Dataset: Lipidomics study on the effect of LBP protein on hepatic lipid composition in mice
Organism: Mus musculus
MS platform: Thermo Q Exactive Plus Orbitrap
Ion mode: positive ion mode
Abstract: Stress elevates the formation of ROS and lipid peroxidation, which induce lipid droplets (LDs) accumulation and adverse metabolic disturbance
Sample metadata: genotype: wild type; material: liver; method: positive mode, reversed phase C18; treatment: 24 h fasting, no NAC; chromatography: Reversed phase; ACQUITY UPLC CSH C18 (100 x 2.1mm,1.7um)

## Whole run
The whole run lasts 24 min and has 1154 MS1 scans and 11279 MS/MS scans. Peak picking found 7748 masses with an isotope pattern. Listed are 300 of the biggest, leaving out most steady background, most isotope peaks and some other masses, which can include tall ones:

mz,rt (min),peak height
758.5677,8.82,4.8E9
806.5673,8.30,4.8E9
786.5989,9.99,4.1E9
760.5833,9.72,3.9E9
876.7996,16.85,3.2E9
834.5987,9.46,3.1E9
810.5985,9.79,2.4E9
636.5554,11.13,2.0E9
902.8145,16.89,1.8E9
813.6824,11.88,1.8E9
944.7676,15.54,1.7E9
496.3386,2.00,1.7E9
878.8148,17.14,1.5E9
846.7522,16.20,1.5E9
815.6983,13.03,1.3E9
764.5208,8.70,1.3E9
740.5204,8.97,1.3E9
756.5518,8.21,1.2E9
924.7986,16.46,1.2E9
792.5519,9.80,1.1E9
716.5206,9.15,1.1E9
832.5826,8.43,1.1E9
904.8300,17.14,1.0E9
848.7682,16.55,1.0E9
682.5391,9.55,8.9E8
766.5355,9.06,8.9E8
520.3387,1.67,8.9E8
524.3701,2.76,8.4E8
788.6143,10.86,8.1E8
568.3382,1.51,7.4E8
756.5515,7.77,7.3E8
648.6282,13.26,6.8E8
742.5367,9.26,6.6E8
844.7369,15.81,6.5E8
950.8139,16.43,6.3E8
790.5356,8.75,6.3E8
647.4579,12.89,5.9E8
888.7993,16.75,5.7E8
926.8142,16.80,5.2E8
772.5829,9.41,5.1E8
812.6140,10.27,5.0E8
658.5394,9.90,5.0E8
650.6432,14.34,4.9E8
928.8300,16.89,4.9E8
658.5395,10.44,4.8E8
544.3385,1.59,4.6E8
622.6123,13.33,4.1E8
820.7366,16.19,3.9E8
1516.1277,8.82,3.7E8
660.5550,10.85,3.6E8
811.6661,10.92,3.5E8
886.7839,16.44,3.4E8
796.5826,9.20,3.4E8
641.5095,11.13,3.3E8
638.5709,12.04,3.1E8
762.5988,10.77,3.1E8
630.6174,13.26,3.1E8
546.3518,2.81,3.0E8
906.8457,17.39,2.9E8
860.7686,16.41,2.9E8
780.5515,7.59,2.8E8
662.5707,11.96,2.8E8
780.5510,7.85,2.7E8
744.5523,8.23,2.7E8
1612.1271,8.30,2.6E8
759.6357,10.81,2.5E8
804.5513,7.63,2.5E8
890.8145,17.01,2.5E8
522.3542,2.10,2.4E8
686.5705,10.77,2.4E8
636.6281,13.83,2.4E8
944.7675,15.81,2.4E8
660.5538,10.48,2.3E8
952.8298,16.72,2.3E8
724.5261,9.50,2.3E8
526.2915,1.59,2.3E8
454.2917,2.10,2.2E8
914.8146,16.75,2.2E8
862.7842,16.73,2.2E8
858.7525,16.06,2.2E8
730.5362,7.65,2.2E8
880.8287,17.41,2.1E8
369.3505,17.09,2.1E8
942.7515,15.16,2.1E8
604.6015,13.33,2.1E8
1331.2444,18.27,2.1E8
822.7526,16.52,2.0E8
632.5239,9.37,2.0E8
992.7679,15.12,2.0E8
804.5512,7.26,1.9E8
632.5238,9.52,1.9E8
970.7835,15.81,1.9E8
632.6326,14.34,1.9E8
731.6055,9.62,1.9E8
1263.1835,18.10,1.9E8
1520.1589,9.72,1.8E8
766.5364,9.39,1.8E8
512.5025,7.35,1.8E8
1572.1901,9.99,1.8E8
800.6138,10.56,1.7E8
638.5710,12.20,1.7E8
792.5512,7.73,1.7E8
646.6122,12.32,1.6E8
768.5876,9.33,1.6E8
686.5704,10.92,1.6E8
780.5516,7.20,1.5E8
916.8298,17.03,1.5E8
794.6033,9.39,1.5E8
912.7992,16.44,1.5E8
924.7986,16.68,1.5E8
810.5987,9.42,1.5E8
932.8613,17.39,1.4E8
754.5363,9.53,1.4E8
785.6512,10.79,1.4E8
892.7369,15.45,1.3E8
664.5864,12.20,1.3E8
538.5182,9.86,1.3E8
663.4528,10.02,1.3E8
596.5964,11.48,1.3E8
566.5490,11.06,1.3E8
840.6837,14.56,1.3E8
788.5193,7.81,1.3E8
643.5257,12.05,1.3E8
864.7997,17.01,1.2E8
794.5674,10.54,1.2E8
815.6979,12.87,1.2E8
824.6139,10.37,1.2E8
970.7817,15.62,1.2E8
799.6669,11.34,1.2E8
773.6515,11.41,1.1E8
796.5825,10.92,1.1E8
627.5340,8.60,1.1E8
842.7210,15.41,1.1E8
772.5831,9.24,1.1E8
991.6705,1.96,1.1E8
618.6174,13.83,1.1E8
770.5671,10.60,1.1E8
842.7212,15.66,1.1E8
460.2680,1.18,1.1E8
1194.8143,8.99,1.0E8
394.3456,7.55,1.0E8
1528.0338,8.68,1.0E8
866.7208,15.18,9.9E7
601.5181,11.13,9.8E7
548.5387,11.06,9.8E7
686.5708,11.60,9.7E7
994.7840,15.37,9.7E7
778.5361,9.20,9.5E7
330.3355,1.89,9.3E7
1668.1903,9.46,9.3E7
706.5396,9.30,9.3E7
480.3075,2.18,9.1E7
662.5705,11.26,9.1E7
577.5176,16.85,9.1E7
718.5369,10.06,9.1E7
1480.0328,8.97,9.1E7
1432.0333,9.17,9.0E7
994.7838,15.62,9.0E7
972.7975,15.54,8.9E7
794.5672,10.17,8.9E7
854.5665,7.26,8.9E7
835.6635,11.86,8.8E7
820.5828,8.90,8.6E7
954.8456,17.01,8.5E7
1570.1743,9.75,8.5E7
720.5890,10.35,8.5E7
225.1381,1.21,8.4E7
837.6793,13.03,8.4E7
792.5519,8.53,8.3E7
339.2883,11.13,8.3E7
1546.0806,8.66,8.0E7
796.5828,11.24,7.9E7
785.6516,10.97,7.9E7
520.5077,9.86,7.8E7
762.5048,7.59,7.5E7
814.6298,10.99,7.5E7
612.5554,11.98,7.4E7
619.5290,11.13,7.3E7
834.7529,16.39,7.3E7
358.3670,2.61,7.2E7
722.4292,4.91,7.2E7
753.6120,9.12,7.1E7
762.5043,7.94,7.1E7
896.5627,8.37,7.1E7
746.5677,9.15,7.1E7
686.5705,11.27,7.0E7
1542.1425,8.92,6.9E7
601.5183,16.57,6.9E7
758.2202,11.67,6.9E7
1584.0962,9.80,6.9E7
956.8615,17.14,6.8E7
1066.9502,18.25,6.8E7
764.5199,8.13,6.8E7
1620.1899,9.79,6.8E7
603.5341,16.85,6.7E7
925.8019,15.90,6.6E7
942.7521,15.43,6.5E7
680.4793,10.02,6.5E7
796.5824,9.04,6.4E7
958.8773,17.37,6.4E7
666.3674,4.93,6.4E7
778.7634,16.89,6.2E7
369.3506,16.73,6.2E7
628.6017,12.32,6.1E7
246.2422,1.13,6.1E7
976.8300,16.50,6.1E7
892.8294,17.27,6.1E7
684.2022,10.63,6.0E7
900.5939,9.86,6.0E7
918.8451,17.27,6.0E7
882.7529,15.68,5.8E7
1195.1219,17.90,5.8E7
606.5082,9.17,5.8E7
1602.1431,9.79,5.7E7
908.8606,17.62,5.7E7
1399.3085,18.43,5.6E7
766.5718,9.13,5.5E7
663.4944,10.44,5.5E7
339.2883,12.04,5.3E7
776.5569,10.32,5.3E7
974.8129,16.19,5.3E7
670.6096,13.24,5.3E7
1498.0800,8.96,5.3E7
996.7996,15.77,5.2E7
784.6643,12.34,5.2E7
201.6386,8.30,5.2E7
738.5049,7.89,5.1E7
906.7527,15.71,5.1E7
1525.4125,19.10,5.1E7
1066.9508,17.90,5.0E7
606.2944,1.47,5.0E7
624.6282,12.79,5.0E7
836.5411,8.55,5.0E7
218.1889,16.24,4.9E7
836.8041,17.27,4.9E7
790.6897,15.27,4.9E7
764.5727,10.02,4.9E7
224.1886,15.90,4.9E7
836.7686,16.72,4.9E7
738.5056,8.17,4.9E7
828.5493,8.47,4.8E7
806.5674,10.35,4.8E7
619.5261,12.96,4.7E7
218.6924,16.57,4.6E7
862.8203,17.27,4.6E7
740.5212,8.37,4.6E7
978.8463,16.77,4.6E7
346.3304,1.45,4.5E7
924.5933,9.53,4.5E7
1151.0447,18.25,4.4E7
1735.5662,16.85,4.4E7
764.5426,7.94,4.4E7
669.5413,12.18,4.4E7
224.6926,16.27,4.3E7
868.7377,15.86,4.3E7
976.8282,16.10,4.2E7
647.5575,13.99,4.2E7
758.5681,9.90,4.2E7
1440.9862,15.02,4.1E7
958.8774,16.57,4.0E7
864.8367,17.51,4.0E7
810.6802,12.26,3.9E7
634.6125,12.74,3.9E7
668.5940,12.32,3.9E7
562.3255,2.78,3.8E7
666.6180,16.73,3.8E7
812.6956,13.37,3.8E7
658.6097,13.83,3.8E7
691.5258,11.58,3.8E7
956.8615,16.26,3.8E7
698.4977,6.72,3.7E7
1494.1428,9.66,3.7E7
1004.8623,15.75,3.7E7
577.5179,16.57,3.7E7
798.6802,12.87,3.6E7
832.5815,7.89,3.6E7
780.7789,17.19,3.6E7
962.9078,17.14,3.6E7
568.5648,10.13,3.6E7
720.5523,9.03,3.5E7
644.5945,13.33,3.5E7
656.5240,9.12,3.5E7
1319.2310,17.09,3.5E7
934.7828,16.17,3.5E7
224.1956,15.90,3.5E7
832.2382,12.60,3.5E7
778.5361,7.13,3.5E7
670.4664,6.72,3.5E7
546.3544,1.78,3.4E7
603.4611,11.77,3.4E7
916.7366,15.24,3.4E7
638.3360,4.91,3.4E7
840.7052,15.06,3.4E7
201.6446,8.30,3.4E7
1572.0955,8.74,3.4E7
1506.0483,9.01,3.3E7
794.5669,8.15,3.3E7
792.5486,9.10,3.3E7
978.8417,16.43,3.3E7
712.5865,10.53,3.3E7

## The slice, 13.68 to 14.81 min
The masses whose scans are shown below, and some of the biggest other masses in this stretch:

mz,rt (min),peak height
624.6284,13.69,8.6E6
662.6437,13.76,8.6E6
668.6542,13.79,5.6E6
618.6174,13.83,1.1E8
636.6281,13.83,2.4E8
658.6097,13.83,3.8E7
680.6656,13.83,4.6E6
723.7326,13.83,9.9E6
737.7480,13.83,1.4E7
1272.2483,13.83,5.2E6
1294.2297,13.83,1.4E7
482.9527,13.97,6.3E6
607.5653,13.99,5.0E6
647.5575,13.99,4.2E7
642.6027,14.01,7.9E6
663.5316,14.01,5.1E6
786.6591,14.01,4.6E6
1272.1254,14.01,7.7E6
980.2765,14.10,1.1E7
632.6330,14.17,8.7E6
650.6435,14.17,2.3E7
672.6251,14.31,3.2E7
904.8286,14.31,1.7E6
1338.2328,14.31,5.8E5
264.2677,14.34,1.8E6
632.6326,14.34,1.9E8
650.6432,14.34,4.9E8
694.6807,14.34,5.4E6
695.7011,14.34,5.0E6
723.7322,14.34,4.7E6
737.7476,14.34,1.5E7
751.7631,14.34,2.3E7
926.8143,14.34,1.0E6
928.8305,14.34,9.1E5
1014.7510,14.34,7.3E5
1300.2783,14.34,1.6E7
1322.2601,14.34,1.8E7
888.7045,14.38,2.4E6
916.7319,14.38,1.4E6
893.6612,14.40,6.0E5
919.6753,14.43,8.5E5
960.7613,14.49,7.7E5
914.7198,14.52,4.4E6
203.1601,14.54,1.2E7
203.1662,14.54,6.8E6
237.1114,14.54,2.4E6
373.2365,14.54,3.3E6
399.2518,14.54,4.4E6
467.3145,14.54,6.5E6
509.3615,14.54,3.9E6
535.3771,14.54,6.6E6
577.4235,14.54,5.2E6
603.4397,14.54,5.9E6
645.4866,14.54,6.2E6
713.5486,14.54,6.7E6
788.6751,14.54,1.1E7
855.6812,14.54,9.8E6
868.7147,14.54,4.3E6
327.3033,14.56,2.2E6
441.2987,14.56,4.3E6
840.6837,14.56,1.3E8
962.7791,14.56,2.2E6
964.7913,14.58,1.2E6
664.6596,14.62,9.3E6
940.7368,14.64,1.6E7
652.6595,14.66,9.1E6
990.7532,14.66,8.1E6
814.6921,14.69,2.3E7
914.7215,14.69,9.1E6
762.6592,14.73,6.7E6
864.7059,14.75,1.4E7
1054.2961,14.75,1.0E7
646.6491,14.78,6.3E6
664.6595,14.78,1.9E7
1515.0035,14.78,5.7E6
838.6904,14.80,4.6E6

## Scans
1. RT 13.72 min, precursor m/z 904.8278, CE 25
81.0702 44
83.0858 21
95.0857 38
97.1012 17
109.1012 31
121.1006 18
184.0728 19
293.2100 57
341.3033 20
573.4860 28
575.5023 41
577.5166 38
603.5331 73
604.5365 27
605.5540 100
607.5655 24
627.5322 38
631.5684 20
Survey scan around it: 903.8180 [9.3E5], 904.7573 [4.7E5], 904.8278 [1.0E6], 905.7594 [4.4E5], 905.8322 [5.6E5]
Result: [M+NH4]+ of TG 54:2, C57H106O6 (rule-based lipid annotation). Sum composition; the individual chains are not resolved.
Annotated peaks: 81.0702 C6H9+ | 83.0858 C6H11+ | 95.0857 C7H11+ | 97.1012 C7H13+ | 109.1012 C8H13+ | 121.1006 C9H13+ | 575.5023 C37H67O4+ | 603.5331 C39H71O4+ | 605.5540 C39H73O4+ | 607.5655 C39H75O4+ | 631.5684 C41H75O4+

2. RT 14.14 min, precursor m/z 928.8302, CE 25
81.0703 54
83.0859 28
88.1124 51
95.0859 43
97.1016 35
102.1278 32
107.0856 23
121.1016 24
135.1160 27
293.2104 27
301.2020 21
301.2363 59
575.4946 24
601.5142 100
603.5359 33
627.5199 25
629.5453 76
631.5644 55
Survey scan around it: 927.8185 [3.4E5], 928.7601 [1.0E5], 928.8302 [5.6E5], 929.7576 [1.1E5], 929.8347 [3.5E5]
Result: Ion formula C59H110NO6+; adduct and structure open.
Annotated peaks: 81.0703 C6H9+ | 83.0859 C6H11+ | 95.0859 C7H11+ | 97.1016 C7H13+ | 107.0856 C8H11+ | 121.1016 C9H13+ | 293.2104 C18H29O3+ | 301.2020 C16H29O5+ | 603.5359 C39H71O4+ | 631.5644 C41H75O4+

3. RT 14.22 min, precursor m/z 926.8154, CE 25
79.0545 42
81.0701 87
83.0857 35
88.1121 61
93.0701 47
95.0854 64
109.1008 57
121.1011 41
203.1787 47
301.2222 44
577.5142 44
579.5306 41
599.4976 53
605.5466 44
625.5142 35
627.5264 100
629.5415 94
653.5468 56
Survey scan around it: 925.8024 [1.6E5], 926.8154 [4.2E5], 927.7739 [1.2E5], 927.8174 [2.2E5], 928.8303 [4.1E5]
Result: Ion formula C59H108NO6+; adduct and structure open.

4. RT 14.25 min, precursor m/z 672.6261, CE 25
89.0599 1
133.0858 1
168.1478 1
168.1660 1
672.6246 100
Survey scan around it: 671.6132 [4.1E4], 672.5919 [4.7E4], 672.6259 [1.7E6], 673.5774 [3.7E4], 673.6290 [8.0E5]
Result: Ion formula C42H83NNaO3+; adduct and structure open. This ion alone may not settle the call.

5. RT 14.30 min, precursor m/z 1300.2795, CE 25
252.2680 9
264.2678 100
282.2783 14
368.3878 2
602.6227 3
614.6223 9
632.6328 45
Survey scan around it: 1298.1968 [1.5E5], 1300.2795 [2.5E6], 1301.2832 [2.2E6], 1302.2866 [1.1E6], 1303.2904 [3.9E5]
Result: Ion formula C84H167N2O6+; adduct and structure open. Class: Sphingolipids.
Annotated peaks: 252.2680 C17H34N+ | 264.2678 C18H34N+ | 282.2783 C18H36NO+

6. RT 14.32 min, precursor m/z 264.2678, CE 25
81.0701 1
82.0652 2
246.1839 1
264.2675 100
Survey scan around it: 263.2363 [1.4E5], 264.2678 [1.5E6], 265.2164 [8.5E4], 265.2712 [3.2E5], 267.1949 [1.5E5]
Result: Ion formula C18H34N+; adduct and structure open.
Annotated peaks: 81.0701 C6H9+ | 82.0652 C5H8N+ | 264.2675 C18H34N+ precursor

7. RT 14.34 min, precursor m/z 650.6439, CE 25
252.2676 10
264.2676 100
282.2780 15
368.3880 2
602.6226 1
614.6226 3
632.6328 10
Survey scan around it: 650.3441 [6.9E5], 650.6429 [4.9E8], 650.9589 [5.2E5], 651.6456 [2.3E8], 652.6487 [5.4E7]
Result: Elutes with scan 4, and together they fit one molecule, C42H83NO3, as [M+Na]+ there and [M+H]+ here. Lipid: Cer 18:1;O2/24:0 (C42H83NO3, [M+H]+).
Annotated peaks: 632.6328 C42H82NO2+ (H2O lost)

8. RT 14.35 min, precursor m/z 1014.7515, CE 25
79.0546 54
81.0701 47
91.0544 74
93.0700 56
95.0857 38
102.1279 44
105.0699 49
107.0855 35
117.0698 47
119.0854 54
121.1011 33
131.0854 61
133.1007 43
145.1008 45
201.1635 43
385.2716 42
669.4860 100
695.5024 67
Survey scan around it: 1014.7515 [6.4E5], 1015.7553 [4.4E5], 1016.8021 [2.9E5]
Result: Ion formula C67H100NO6+; adduct and structure open.
Annotated peaks: 79.0546 C6H7+ | 81.0701 C6H9+ | 91.0544 C7H7+ | 93.0700 C7H9+ | 95.0857 C7H11+ | 105.0699 C8H9+ | 107.0855 C8H11+ | 117.0698 C9H9+ | 119.0854 C9H11+ | 121.1011 C9H13+ | 131.0854 C10H11+ | 133.1007 C10H13+ | 145.1008 C11H13+ | 201.1635 C15H21+ | 669.4860 C45H65O4+ | 695.5024 C47H67O4+

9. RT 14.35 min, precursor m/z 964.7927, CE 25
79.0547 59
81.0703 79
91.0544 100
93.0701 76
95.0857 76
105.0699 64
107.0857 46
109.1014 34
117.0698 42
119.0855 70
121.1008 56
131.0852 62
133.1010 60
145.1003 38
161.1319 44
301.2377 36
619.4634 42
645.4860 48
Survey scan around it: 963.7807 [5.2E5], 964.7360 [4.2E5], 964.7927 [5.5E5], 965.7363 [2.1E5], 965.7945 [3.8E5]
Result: Fragments with one fitting formula: 133.1010 C10H13+, 131.0852 C10H11+, 121.1008 C9H13+, 119.0855 C9H11+, 117.0698 C9H9+, 109.1014 C8H13+, 107.0857 C8H11+, 105.0699 C8H9+, 95.0857 C7H11+, 93.0701 C7H9+, 91.0544 C7H7+, 81.0703 C6H9+, 79.0547 C6H7+. No confident formula. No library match.

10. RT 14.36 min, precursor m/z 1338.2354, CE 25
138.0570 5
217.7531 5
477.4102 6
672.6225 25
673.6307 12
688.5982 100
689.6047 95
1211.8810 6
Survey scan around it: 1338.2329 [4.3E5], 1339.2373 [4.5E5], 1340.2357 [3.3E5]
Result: Elutes with scan 7, and the two masses fit one molecule, C42H83NO3, as [M+H]+ there and [2M+K]+ here. That would make the ion C84H166KN2O6+.

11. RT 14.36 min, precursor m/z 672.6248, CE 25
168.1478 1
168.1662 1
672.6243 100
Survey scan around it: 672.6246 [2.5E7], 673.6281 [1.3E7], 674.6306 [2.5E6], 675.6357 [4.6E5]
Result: Elutes with scan 7, and the two masses fit one molecule, C42H83NO3, as [M+H]+ there and [M+Na]+ here. That would make the ion C42H83NNaO3+.

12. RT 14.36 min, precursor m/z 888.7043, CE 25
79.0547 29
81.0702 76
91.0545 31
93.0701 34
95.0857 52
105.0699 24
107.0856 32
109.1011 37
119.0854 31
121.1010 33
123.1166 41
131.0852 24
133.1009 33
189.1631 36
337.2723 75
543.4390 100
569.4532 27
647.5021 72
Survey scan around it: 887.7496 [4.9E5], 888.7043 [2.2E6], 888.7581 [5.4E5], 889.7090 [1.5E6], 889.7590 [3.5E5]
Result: Ion formula C55H95NNaO6+; adduct and structure open. This ion alone may not settle the call.
Annotated peaks: 79.0547 C6H7+ | 81.0702 C6H9+ | 91.0545 C7H7+ | 93.0701 C7H9+ | 95.0857 C7H11+ | 105.0699 C8H9+ | 107.0856 C8H11+ | 109.1011 C8H13+ | 119.0854 C9H11+ | 121.1010 C9H13+ | 123.1166 C9H15+ | 131.0852 C10H11+ | 133.1009 C10H13+ | 337.2723 C19H38NaO3+ | 543.4390 C33H60NaO4+ | 569.4532 C35H62NaO4+

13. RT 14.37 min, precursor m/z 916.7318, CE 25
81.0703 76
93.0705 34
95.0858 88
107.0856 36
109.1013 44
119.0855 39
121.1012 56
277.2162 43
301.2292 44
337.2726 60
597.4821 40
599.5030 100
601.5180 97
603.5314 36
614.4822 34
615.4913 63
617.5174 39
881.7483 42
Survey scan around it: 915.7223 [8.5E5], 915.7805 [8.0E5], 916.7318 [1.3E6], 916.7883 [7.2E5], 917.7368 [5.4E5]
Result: Best ion formula, uncertain: C59H96NO6+. The selected precursor is its M+2 isotope peak.

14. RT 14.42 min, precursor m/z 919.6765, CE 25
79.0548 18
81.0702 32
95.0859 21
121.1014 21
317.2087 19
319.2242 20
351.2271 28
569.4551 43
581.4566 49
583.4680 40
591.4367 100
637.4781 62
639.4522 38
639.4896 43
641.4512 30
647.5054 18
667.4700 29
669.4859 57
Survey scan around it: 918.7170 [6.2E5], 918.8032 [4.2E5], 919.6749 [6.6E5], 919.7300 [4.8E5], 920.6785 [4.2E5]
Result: Best ion formula, uncertain: C59H92NaO6+.
Annotated peaks: 79.0548 C6H7+ | 81.0702 C6H9+ | 95.0859 C7H11+ | 121.1014 C9H13+ | 317.2087 C18H30NaO3+ | 319.2242 C18H32NaO3+ | 583.4680 C36H64NaO4+ | 591.4367 C37H60NaO4+ | 647.5054 C43H67O4+

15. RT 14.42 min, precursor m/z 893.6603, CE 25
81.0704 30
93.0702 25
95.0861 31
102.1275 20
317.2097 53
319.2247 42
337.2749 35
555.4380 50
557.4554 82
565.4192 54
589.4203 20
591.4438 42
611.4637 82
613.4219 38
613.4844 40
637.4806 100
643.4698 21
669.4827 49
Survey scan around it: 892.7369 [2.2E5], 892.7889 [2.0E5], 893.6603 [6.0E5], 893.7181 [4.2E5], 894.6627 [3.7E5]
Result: Best ion formula, uncertain: C57H90NaO6+.
Annotated peaks: 81.0704 C6H9+ | 93.0702 C7H9+ | 95.0861 C7H11+ | 317.2097 C18H30NaO3+ | 319.2247 C18H32NaO3+ | 337.2749 C21H37O3+ | 555.4380 C34H60NaO4+ | 591.4438 C39H59O4+ | 611.4637 C37H64NaO5+ | 613.4219 C39H58NaO4+ | 613.4844 C39H65O5+ | 637.4806 C39H66NaO5+ | 643.4698 C41H64NaO4+

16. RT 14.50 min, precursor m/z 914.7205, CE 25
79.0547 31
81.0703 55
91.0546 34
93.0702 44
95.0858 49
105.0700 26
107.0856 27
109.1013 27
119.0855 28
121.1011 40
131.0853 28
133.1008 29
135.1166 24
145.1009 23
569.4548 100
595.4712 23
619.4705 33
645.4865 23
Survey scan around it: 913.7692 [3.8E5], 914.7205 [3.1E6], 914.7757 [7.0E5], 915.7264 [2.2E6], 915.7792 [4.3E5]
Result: Lipid: TG 56:11 (C59H92O6, [M+NH4]+).
Annotated peaks: 79.0547 C6H7+ | 81.0703 C6H9+ | 91.0546 C7H7+ | 93.0702 C7H9+ | 95.0858 C7H11+ | 105.0700 C8H9+ | 107.0856 C8H11+ | 109.1013 C8H13+ | 119.0855 C9H11+ | 121.1011 C9H13+ | 131.0853 C10H11+ | 133.1008 C10H13+ | 135.1166 C10H15+ | 145.1009 C11H13+ | 569.4548 C37H61O4+ | 595.4712 C39H63O4+ | 619.4705 C41H63O4+ | 645.4865 C43H65O4+

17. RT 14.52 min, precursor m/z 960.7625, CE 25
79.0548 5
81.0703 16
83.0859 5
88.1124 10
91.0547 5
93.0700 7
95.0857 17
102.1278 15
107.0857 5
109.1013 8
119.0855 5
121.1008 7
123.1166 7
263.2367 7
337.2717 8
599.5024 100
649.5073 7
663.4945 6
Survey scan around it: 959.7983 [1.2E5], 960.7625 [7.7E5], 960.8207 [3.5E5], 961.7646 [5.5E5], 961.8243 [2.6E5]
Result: Best ion formula, uncertain: C61H102NO7+.
Annotated peaks: 79.0548 C6H7+ | 81.0703 C6H9+ | 83.0859 C6H11+ | 91.0547 C7H7+ | 93.0700 C7H9+ | 95.0857 C7H11+ | 107.0857 C8H11+ | 109.1013 C8H13+ | 119.0855 C9H11+ | 121.1008 C9H13+ | 123.1166 C9H15+ | 263.2367 C18H31O+ | 599.5024 C39H67O4+

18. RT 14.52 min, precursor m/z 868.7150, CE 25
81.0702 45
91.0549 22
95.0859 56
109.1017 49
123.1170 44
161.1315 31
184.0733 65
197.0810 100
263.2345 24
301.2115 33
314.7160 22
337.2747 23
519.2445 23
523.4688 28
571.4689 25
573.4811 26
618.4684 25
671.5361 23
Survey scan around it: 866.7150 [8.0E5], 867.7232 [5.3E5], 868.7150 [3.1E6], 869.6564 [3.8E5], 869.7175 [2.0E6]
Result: Level 4: C51H99NO7P+.
Annotated peaks: 81.0702 C6H9+ | 91.0549 C7H7+ | 95.0859 C7H11+ | 109.1017 C8H13+ | 123.1170 C9H15+ | 184.0733 C5H15NO4P+ | 197.0810 C10H13O4+ | 337.2747 C21H37O3+ | 671.5361 C39H76O6P+

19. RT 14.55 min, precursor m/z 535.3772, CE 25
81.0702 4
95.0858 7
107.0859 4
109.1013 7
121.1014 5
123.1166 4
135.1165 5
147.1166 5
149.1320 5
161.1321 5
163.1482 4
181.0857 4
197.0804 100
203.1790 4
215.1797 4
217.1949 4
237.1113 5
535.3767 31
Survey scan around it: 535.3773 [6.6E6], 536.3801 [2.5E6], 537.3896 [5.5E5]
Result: Best ion formula, uncertain: C35H51O4+.
Annotated peaks: 81.0702 C6H9+ | 95.0858 C7H11+ | 107.0859 C8H11+ | 109.1013 C8H13+ | 121.1014 C9H13+ | 135.1165 C10H15+ | 147.1166 C11H15+ | 149.1320 C11H17+ | 161.1321 C12H17+ | 197.0804 C10H13O4+ | 215.1797 C16H23+ | 535.3767 C35H51O4+ precursor

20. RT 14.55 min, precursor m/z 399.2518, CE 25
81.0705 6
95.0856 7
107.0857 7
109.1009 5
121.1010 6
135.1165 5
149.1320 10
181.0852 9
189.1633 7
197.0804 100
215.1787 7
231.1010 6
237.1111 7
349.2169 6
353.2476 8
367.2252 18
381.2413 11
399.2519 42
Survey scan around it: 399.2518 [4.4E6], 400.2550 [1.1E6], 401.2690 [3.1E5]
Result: Ion formula C25H35O4+; adduct and structure open.
Annotated peaks: 81.0705 C6H9+ | 95.0856 C7H11+ | 107.0857 C8H11+ | 109.1009 C8H13+ | 121.1010 C9H13+ | 135.1165 C10H15+ | 149.1320 C11H17+ | 181.0852 C10H13O3+ | 189.1633 C14H21+ | 197.0804 C10H13O4+ | 231.1010 C14H15O3+ | 349.2169 C24H29O2+ | 353.2476 C24H33O2+ (CH2O2 lost) | 381.2413 C25H33O3+ (H2O lost) | 399.2519 C25H35O4+ precursor

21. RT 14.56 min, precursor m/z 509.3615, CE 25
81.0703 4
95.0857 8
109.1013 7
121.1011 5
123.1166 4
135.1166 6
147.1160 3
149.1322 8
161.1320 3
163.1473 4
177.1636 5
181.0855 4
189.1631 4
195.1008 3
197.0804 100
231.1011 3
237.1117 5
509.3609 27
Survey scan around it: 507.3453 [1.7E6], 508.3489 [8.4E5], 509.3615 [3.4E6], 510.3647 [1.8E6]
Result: Best ion formula, uncertain: C33H49O4+.
Annotated peaks: 95.0857 C7H11+ | 109.1013 C8H13+ | 121.1011 C9H13+ | 135.1166 C10H15+ | 149.1322 C11H17+ | 177.1636 C13H21+ | 181.0855 C10H13O3+ | 189.1631 C14H21+ | 197.0804 C10H13O4+ | 237.1117 C13H17O4+ | 509.3609 C33H49O4+ precursor

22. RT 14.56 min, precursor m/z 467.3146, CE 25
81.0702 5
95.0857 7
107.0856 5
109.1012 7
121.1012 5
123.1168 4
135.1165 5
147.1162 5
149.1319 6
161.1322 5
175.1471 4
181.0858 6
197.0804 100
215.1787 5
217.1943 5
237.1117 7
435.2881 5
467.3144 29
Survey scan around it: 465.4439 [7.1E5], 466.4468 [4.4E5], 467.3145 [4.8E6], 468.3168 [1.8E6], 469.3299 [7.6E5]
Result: Ion formula C30H43O4+; adduct and structure open.
Annotated peaks: 81.0702 C6H9+ | 95.0857 C7H11+ | 107.0856 C8H11+ | 109.1012 C8H13+ | 121.1012 C9H13+ | 135.1165 C10H15+ | 147.1162 C11H15+ | 149.1319 C11H17+ | 161.1322 C12H17+ | 181.0858 C10H13O3+ | 197.0804 C10H13O4+ | 237.1117 C13H17O4+ | 435.2881 C29H39O3+ (CH4O lost) | 467.3144 C30H43O4+ precursor

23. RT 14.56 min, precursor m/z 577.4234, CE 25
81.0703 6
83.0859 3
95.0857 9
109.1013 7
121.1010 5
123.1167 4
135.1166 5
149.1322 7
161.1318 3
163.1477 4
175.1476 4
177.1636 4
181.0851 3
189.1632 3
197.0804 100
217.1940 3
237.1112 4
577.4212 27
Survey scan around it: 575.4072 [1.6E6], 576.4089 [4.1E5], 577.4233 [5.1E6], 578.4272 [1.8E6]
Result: Ion formula C38H57O4+; adduct and structure open. Class: Prenol lipids.
Annotated peaks: 81.0703 C6H9+ | 95.0857 C7H11+ | 109.1013 C8H13+ | 121.1010 C9H13+ | 123.1167 C9H15+ | 135.1166 C10H15+ | 149.1322 C11H17+ | 163.1477 C12H19+ | 197.0804 C10H13O4+ | 577.4212 C38H57O4+ precursor

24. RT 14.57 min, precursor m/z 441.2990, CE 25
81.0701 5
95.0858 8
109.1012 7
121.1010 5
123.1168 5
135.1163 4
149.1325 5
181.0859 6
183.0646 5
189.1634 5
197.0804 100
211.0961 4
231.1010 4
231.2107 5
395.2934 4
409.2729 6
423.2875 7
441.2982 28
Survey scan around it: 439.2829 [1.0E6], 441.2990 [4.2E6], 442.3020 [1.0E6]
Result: Best ion formula, uncertain: C28H41O4+.
Annotated peaks: 81.0701 C6H9+ | 95.0858 C7H11+ | 109.1012 C8H13+ | 121.1010 C9H13+ | 123.1168 C9H15+ | 135.1163 C10H15+ | 149.1325 C11H17+ | 181.0859 C10H13O3+ | 183.0646 C9H11O4+ | 189.1634 C14H21+ | 197.0804 C10H13O4+ | 231.1010 C14H15O3+ | 231.2107 C17H27+ | 395.2934 C27H39O2+ (CH2O2 lost) | 409.2729 C27H37O3+ (CH4O lost) | 441.2982 C28H41O4+ precursor

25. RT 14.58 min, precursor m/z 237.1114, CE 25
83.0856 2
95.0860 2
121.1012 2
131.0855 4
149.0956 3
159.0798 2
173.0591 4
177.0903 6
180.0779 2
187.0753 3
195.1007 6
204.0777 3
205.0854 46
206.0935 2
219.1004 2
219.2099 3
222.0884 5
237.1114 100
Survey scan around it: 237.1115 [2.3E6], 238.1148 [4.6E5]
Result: Ion formula C13H17O4+; adduct and structure open. Class: Benzopyrans.
Annotated peaks: 131.0855 C10H11+ | 149.0956 C10H13O+ (C3H4O3 lost) | 173.0591 C11H9O2+ | 177.0903 C11H13O2+ (C2H4O2 lost) | 187.0753 C12H11O2+ | 205.0854 C12H13O3+ (CH4O lost) | 222.0884 C12H14O4+• | 237.1114 C13H17O4+ precursor

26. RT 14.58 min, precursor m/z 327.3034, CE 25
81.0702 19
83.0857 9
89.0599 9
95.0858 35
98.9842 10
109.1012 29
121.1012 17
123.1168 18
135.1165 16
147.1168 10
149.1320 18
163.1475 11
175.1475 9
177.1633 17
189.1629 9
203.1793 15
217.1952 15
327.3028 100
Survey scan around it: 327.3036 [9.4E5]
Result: Fragments with one fitting formula: 149.1320 C11H17+, 147.1168 C11H15+, 135.1165 C10H15+, 123.1168 C9H15+, 121.1012 C9H13+, 109.1012 C8H13+, 95.0858 C7H11+, 89.0599 C4H9O2+, 83.0857 C6H11+, 81.0702 C6H9+. No confident formula. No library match.

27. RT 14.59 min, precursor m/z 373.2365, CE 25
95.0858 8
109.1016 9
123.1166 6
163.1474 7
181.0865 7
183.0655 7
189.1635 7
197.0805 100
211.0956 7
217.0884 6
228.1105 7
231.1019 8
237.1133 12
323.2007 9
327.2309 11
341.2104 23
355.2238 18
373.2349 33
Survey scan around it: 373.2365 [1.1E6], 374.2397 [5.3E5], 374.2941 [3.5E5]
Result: Ion formula C23H33O4+; adduct and structure open.
Annotated peaks: 95.0858 C7H11+ | 109.1016 C8H13+ | 123.1166 C9H15+ | 181.0865 C10H13O3+ | 183.0655 C9H11O4+ | 189.1635 C14H21+ | 197.0805 C10H13O4+ | 231.1019 C14H15O3+ | 237.1133 C13H17O4+ | 323.2007 C22H27O2+ | 327.2309 C22H31O2+ (CH2O2 lost) | 341.2104 C22H29O3+ (CH4O lost) | 373.2349 C23H33O4+ precursor

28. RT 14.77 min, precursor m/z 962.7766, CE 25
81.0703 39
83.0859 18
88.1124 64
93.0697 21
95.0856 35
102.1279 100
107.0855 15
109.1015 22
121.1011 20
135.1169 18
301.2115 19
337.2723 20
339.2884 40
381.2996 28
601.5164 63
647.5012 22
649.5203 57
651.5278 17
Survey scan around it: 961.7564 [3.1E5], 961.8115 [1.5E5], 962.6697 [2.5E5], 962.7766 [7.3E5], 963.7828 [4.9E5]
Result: Fragments with one fitting formula: 135.1169 C10H15+, 121.1011 C9H13+, 109.1015 C8H13+, 107.0855 C8H11+, 102.1279 C6H16N+, 95.0856 C7H11+, 93.0697 C7H9+, 88.1124 C5H14N+, 83.0859 C6H11+, 81.0703 C6H9+. No confident formula. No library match.

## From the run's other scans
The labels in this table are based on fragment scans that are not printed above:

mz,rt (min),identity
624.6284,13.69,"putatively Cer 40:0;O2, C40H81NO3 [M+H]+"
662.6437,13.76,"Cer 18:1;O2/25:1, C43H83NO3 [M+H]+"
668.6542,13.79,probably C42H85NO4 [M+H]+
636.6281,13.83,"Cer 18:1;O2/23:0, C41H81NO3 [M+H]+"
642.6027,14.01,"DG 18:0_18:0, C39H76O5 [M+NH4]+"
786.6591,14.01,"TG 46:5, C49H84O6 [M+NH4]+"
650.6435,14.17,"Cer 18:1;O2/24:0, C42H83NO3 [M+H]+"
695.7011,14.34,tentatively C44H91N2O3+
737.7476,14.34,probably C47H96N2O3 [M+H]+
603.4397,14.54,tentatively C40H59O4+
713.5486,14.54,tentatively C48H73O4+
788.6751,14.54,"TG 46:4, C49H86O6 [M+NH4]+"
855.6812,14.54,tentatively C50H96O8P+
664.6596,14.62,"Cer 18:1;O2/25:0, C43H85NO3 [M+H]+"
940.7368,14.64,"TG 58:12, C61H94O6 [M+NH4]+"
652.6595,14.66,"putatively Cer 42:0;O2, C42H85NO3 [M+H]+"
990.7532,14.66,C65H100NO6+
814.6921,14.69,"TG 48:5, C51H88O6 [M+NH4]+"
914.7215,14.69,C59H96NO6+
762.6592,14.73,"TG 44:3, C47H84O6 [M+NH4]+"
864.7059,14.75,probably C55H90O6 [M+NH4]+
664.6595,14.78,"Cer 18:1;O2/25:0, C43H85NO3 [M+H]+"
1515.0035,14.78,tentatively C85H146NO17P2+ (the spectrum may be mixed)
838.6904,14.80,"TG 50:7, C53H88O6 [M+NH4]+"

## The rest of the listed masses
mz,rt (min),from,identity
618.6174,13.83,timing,probably [M+H-H2O]+ of the molecule that gives 636.6281 (Cer 18:1;O2/23:0)
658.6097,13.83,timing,probably [M+Na]+ of the molecule that gives 636.6281 (Cer 18:1;O2/23:0)
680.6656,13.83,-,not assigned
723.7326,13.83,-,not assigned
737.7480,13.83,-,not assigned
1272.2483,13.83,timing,probably [2M+H]+ of the molecule that gives 636.6281 (Cer 18:1;O2/23:0)
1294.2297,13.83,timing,probably [2M+Na]+ of the molecule that gives 636.6281 (Cer 18:1;O2/23:0)
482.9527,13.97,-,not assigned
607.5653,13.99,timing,probably [M+H-H2O]+ of the molecule that gives 642.6027 (DG 18:0_18:0)
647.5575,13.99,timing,probably [M+Na]+ of the molecule that gives 642.6027 (DG 18:0_18:0)
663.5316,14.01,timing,probably [M+K]+ of the molecule that gives 642.6027 (DG 18:0_18:0)
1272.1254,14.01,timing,probably [2M+Na]+ of the molecule that gives 642.6027 (DG 18:0_18:0)
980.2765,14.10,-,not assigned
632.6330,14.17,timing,probably [M+H-H2O]+ of the molecule that gives 650.6435 (Cer 18:1;O2/24:0)
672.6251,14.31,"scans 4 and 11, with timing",probably [M+Na]+ of the molecule that gives 650.6432 (Cer 18:1;O2/24:0)
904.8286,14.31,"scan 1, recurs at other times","TG 54:2, C57H106O6 [M+NH4]+ (perhaps background, or a peak's tail)"
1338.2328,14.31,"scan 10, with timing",probably [2M+K]+ of the molecule that gives 650.6432 (Cer 18:1;O2/24:0)
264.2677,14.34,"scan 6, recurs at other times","C18H34N+ (perhaps background, or a peak's tail)"
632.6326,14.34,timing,probably [M+H-H2O]+ of the molecule that gives 650.6432 (Cer 18:1;O2/24:0)
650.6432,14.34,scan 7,"Cer 18:1;O2/24:0, C42H83NO3 [M+H]+"
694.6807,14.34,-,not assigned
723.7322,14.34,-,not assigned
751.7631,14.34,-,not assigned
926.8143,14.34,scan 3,probably C59H108NO6+
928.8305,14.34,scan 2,C59H110NO6+
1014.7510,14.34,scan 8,C67H100NO6+
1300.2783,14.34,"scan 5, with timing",probably [2M+H]+ of the molecule that gives 650.6432 (Cer 18:1;O2/24:0)
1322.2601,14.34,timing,probably [2M+Na]+ of the molecule that gives 650.6432 (Cer 18:1;O2/24:0)
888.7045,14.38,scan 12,probably C55H95NNaO6+
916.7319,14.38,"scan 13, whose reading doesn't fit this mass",not assigned
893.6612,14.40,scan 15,tentatively C57H90NaO6+
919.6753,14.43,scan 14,tentatively C59H92NaO6+
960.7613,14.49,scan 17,tentatively C61H102NO7+
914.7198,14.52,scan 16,"TG 56:11, C59H92O6 [M+NH4]+"
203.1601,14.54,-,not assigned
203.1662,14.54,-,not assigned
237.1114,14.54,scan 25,C13H17O4+
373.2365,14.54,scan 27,C23H33O4+
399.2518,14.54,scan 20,C25H35O4+
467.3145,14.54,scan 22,C30H43O4+
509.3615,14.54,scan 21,tentatively C33H49O4+
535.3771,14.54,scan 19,tentatively C35H51O4+
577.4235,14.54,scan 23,C38H57O4+
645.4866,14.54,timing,probably an in-source fragment of the molecule that gives 914.7198 (TG 56:11)
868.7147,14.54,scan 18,C51H99NO7P+
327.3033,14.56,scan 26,not assigned
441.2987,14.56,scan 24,tentatively C28H41O4+
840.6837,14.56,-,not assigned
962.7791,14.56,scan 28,not assigned
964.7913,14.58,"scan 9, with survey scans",probably an isotope peak of 962.7791
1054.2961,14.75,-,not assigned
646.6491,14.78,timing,probably [M+H-H2O]+ of the molecule that gives 664.6595 (Cer 18:1;O2/25:0)

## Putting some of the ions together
- At 13.83 min, 5 masses probably come from one molecule, Cer 18:1;O2/23:0 (C41H81NO3): 636.6281 [M+H]+, 658.6097 [M+Na]+, 618.6174 [M+H-H2O]+, 1272.2483 [2M+H]+ and 1294.2297 [2M+Na]+.
- At 14.01 min, 5 masses probably come from one molecule, DG 18:0_18:0 (C39H76O5): 642.6027 [M+NH4]+, 647.5575 [M+Na]+, 663.5316 [M+K]+, 607.5653 [M+H-H2O]+ and 1272.1254 [2M+Na]+.
- At 14.17 min, 2 masses probably come from one molecule, Cer 18:1;O2/24:0 (C42H83NO3): 650.6435 [M+H]+ and 632.6330 [M+H-H2O]+.
- At 14.34 min, 6 masses probably come from one molecule, Cer 18:1;O2/24:0 (C42H83NO3): 650.6432 [M+H]+, 672.6251 [M+Na]+, 632.6326 [M+H-H2O]+, 1300.2783 [2M+H]+, 1322.2601 [2M+Na]+ and 1338.2328 [2M+K]+.
- At 14.52 min, 2 masses probably come from one molecule, TG 56:11 (C59H92O6): 914.7198 [M+NH4]+ and 645.4866 fragment.
- At 14.78 min, 2 masses probably come from one molecule, Cer 18:1;O2/25:0 (C43H85NO3): 664.6595 [M+H]+ and 646.6491 [M+H-H2O]+.